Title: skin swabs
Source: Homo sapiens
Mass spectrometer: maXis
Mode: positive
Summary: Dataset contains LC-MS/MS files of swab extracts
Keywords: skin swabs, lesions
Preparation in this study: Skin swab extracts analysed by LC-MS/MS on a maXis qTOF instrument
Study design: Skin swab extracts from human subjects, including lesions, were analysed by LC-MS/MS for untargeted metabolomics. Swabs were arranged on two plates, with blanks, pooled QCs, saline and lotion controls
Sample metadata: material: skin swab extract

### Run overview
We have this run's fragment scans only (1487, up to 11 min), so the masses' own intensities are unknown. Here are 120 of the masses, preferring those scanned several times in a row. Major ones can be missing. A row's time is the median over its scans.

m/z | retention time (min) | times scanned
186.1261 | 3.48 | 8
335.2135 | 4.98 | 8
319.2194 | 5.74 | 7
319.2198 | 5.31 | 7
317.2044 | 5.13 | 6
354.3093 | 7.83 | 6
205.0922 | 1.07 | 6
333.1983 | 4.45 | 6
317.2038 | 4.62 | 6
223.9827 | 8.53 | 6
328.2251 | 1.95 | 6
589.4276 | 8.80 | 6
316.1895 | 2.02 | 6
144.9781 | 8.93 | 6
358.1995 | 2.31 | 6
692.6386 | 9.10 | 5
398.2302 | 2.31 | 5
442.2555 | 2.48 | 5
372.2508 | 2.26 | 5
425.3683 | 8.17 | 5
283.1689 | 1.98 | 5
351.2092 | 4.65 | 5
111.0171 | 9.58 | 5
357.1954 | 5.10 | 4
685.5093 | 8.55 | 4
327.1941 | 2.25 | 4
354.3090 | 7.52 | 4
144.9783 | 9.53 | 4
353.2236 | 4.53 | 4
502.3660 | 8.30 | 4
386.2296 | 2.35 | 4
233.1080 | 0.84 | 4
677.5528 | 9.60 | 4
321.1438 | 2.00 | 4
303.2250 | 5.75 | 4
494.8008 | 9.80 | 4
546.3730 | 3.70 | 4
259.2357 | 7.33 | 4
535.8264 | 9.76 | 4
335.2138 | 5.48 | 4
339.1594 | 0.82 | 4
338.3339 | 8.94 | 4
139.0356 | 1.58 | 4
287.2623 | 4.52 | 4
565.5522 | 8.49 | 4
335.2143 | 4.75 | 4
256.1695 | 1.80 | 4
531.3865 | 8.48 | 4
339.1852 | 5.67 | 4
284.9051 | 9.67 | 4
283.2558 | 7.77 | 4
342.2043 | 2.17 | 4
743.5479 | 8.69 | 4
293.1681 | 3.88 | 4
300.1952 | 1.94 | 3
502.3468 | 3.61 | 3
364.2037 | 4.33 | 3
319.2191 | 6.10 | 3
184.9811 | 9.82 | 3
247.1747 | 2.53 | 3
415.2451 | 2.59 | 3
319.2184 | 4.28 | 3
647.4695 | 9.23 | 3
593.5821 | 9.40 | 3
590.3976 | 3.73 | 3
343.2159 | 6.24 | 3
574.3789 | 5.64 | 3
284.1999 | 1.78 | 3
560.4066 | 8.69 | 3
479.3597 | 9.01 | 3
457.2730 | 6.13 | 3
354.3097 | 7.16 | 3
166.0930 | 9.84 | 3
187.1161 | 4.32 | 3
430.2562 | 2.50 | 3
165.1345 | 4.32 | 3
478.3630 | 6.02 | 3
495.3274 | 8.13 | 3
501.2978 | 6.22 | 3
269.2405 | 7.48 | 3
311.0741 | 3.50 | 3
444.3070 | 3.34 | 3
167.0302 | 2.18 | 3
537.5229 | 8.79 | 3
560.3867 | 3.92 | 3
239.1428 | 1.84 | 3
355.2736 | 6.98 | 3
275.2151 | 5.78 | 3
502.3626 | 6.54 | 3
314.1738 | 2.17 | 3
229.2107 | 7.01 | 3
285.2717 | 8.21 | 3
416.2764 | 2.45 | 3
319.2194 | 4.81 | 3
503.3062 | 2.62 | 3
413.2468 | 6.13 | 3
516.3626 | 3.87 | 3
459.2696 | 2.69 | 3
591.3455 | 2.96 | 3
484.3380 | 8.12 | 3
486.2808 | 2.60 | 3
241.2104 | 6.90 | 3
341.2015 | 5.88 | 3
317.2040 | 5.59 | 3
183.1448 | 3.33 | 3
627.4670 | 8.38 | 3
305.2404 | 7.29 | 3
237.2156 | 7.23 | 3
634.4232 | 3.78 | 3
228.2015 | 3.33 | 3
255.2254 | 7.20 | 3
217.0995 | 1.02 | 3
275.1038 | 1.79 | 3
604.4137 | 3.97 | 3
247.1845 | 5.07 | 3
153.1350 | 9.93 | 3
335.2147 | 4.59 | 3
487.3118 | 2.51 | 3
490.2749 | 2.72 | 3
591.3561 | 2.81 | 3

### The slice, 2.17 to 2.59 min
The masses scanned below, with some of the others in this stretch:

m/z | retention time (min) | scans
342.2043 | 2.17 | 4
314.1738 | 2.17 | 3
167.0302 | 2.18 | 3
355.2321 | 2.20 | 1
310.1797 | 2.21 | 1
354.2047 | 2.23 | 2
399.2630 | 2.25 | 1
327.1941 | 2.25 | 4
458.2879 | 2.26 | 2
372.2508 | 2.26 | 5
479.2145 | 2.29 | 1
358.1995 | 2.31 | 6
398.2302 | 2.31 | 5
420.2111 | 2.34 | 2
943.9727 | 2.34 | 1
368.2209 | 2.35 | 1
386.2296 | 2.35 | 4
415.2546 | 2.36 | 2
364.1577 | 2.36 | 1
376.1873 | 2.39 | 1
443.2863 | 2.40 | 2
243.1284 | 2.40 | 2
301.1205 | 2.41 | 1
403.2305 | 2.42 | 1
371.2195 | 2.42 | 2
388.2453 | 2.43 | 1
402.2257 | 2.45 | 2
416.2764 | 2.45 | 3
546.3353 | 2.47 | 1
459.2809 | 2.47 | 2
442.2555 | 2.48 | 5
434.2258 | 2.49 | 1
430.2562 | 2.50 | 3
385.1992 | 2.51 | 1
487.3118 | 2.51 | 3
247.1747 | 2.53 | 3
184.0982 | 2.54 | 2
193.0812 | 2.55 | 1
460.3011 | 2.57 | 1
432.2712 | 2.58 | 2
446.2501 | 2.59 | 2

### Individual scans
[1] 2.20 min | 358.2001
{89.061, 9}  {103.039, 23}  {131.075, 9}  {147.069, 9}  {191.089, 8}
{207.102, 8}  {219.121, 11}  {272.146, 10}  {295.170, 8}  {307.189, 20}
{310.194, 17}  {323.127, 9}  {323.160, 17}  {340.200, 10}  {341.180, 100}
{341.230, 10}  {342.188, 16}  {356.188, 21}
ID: Tentative composition C21H28NO4+. Much of the strong signal is not assigned to this ion.

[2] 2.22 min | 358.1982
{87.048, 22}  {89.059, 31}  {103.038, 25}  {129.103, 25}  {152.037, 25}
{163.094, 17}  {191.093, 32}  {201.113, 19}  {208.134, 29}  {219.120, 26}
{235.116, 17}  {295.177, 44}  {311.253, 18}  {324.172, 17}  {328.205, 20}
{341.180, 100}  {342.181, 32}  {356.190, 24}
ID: Tentative composition C21H28NO4+. This scan alone may not settle the call.

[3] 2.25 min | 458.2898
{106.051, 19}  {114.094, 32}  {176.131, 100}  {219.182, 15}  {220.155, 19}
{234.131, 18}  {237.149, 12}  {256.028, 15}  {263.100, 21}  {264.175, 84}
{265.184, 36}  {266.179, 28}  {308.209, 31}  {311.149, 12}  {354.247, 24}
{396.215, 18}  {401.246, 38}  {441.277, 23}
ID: Tentative composition C20H44NO10+. This scan alone may not settle the call.

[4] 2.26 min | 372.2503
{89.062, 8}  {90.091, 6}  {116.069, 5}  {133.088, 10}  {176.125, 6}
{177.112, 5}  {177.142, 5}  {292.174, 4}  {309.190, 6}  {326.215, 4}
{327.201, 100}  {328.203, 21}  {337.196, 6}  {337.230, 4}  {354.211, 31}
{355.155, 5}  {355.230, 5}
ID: By mass alone: 116.069 C5H10NO2+, 90.091 C4H12NO+.

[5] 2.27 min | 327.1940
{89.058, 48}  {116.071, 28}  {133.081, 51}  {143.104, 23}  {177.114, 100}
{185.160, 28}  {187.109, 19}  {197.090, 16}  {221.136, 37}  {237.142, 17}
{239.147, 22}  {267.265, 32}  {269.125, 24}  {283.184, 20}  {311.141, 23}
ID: By mass alone: 116.071 C5H10NO2+, 89.058 C4H9O2+. Possible markers: 89.058 (polyethylene glycol unit).

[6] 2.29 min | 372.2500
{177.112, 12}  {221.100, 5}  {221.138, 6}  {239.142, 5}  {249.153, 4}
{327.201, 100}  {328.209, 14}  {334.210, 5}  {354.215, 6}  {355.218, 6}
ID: Formula candidates: C18H34N3O5+ 0.08.

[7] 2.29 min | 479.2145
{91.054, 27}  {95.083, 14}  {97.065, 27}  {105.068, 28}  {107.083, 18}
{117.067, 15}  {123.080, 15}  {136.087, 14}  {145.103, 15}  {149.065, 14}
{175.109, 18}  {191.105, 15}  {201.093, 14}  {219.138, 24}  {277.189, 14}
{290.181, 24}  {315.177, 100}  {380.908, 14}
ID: Not annotated.

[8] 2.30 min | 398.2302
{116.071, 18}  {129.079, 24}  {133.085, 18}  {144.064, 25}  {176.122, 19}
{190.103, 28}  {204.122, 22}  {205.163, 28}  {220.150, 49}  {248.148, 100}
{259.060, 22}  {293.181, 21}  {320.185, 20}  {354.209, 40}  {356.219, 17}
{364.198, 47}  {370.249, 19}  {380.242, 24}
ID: Mass differences fit C2H2O to 356.219, C6H6 to 320.185. By mass alone: 116.071 C5H10NO2+.

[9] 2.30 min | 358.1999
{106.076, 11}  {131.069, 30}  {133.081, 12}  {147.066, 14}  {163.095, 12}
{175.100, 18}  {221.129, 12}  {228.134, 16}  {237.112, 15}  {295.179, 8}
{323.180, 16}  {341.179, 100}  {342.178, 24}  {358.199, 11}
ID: Tentative composition C21H28NO4+. This scan alone may not settle the call.

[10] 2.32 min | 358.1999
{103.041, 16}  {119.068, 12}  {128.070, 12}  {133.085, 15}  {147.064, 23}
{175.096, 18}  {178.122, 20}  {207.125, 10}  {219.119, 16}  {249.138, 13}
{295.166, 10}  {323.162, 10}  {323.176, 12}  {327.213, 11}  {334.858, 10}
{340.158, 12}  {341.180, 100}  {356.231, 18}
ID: Tentative composition C21H28NO4+. This scan alone may not settle the call. Much of the strong signal is not assigned to this ion.

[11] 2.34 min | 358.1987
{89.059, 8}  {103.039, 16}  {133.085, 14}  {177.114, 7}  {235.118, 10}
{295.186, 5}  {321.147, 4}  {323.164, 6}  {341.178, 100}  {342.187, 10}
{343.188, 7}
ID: Tentative composition C21H28NO4+. This scan alone may not settle the call. Confidence 0.66.
Peak assignments:
- 341.178 C21H25O4+ (loss of NH3)
- 323.164 C21H23O3+ (loss of H2O + NH3)
- 103.039 C4H7O3+

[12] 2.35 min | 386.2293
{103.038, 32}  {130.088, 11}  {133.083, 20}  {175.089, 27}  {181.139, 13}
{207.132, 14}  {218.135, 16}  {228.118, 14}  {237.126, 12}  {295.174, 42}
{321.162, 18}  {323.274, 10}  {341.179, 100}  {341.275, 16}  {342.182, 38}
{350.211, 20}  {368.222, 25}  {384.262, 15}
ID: Mass differences fit 2 H2O to 350.211. By mass alone: 130.088 C6H12NO2+, 103.038 C4H7O3+.

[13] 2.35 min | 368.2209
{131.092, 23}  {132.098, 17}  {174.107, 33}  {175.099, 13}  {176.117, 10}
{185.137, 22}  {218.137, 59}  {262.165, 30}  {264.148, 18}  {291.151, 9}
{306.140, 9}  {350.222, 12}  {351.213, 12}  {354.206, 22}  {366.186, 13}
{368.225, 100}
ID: Tentative composition C20H34NO3S+. Another ion of the same compound would help confirm this. Confidence 0.55.
Peak assignments:
- 368.225 C20H34NO3S+ precursor
- 354.206 C19H32NO3S+ (loss of CH2)
- 262.165 C16H24NS+
- 185.137 C11H21S+

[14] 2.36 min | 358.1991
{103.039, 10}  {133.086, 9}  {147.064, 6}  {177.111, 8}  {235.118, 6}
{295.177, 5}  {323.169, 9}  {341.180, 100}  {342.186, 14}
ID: Tentative composition C21H28NO4+. This scan alone may not settle the call. Much of the strong signal is not assigned to this ion.

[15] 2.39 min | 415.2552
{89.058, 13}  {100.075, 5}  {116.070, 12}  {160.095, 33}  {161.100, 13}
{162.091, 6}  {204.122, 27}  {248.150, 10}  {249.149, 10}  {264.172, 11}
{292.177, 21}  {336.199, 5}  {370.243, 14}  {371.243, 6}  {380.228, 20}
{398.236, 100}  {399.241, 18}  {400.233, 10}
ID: Tentative composition C18H39O10+. This scan alone may not settle the call. Much of the strong signal is not assigned to this ion.

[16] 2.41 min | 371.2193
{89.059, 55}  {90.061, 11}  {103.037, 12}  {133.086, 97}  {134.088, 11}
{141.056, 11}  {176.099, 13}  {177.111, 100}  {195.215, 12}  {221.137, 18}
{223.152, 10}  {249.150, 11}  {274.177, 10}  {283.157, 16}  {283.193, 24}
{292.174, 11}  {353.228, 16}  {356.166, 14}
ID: By mass alone: 103.037 C4H7O3+, 89.059 C4H9O2+. Possible markers: 89.059 (polyethylene glycol unit).

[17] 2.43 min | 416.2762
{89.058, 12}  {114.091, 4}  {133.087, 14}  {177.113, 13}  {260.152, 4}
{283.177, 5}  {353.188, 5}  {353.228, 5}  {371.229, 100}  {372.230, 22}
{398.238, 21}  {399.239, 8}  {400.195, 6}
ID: By mass alone: 89.058 C4H9O2+. Formula candidates: C20H38N3O6+ 0.09.

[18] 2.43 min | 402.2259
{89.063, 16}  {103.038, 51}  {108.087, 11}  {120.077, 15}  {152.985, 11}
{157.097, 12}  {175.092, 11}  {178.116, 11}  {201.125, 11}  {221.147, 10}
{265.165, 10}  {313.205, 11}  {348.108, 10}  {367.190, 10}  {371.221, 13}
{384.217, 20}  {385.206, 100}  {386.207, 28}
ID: Mass differences fit H2O to 384.217. By mass alone: 103.038 C4H7O3+.

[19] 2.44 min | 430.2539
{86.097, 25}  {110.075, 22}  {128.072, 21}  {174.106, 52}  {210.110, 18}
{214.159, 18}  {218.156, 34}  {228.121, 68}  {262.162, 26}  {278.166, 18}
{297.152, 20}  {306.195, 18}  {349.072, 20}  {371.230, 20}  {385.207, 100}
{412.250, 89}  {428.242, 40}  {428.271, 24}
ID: By mass alone: 86.097 C5H12N+. Possible markers: 86.097 (leucine or isoleucine immonium).

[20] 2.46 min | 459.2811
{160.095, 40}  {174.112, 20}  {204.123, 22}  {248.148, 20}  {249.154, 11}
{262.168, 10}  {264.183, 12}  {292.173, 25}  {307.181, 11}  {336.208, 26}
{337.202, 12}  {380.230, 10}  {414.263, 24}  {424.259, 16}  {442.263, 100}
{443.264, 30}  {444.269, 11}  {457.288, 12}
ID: Tentative composition C20H43O11+. This scan alone may not settle the call. Much of the strong signal is not assigned to this ion.

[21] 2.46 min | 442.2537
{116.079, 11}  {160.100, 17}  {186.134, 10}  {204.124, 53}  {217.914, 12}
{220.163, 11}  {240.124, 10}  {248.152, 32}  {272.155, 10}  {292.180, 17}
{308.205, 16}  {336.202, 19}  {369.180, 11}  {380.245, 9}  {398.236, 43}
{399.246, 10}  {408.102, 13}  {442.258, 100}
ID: Mass differences fit HNCO to 399.246.

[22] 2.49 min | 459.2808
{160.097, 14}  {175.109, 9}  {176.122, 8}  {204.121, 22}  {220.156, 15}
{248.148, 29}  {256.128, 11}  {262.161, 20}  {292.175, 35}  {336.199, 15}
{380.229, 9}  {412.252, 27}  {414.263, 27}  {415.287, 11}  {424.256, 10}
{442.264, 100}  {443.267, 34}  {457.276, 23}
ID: Tentative composition C20H43O11+. This scan alone may not settle the call. Much of the strong signal is not assigned to this ion.

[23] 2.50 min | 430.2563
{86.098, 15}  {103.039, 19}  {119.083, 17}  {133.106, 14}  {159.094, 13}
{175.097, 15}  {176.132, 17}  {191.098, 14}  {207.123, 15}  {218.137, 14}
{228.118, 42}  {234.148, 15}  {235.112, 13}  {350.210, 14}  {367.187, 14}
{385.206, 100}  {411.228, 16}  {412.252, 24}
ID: By mass alone: 86.098 C5H12N+.

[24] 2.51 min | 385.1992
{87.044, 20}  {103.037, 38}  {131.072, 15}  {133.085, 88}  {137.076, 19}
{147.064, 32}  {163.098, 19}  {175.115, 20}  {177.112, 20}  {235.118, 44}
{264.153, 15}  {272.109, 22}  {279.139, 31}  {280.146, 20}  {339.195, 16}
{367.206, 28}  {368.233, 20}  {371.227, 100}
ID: Mass differences fit CH2O2 to 339.195. By mass alone: 87.044 C4H7O2+.

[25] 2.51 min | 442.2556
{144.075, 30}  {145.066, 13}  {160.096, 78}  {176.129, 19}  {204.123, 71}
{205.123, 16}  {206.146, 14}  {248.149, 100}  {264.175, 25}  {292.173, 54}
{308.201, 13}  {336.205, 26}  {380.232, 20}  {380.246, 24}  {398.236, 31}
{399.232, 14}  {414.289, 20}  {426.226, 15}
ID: By mass alone: 144.075 C5H10N3O2+.

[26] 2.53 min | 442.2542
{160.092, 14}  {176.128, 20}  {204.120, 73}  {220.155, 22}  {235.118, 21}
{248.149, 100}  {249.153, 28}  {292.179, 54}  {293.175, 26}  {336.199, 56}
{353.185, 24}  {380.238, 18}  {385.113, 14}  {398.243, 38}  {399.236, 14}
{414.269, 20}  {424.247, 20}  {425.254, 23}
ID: Unknown.

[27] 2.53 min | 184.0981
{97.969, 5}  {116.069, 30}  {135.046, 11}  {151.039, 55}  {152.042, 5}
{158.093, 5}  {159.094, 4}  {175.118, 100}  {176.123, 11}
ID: Tentative composition C9H14NO3+. This scan alone may not settle the call. Much of the strong signal is not assigned to this ion.

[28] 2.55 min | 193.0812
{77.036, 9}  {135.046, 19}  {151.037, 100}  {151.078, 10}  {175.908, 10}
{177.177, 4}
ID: Tentative composition C9H14NaO3+. Another ion of the same compound would help confirm this. Confidence 0.60.
Peak assignments:
- 151.037 C6H8NaO3+ (loss of C3H6)

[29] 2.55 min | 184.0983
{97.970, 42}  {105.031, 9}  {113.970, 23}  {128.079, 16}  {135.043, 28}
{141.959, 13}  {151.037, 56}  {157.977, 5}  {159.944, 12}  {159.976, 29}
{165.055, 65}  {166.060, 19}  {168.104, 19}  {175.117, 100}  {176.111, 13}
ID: Tentative composition C9H14NO3+. This scan alone may not settle the call. Much of the strong signal is not assigned to this ion.

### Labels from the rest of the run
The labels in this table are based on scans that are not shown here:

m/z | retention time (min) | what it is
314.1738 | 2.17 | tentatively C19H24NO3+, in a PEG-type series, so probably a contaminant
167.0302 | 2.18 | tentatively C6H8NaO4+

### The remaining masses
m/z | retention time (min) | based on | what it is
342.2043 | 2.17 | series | probably an ethoxylated polymer, one of a series 44.026 Da apart in neutral mass
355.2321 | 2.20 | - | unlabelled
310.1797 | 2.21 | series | probably an ethoxylated polymer, one of a series 44.026 Da apart in neutral mass
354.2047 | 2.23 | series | probably an ethoxylated polymer, one of a series 44.026 Da apart in neutral mass
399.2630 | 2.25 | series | probably an ethoxylated polymer, one of a series 44.026 Da apart in neutral mass
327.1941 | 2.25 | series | probably an ethoxylated polymer, one of a series 44.026 Da apart in neutral mass
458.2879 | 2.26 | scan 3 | tentatively C20H44NO10+
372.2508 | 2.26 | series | probably an ethoxylated polymer, one of a series 44.026 Da apart in neutral mass
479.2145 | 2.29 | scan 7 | unlabelled
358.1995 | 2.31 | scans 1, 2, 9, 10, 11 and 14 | tentatively C21H28NO4+ (the spectrum may be mixed), in a PEG-type series, so probably a contaminant
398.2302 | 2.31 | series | probably an ethoxylated polymer, one of a series 44.026 Da apart in neutral mass
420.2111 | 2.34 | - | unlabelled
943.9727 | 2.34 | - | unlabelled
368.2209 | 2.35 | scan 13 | tentatively C20H34NO3S+
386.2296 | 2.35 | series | probably an ethoxylated polymer, one of a series 44.026 Da apart in neutral mass
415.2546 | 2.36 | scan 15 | tentatively C18H39O10+ (the spectrum may be mixed)
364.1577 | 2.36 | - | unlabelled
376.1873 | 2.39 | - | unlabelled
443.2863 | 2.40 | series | probably an ethoxylated polymer, one of a series 44.026 Da apart in neutral mass
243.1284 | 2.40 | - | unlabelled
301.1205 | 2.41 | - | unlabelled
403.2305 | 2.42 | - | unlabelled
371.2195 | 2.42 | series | probably an ethoxylated polymer, one of a series 44.026 Da apart in neutral mass
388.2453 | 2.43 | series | probably an ethoxylated polymer, one of a series 44.026 Da apart in neutral mass
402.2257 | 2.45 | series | probably an ethoxylated polymer, one of a series 44.026 Da apart in neutral mass
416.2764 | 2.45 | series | probably an ethoxylated polymer, one of a series 44.026 Da apart in neutral mass
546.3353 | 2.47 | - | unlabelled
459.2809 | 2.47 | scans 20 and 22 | tentatively C20H43O11+ (the spectrum may be mixed)
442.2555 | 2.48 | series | probably an ethoxylated polymer, one of a series 44.026 Da apart in neutral mass
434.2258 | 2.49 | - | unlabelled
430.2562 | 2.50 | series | probably an ethoxylated polymer, one of a series 44.026 Da apart in neutral mass
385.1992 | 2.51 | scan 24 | unlabelled
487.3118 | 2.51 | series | probably an ethoxylated polymer, one of a series 44.026 Da apart in neutral mass
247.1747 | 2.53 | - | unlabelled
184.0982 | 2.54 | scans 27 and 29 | tentatively C9H14NO3+ (the spectrum may be mixed)
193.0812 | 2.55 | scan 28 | tentatively C9H14NaO3+
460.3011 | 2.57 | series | probably an ethoxylated polymer, one of a series 44.026 Da apart in neutral mass
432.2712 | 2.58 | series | probably an ethoxylated polymer, one of a series 44.026 Da apart in neutral mass
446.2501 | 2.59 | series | probably an ethoxylated polymer, one of a series 44.026 Da apart in neutral mass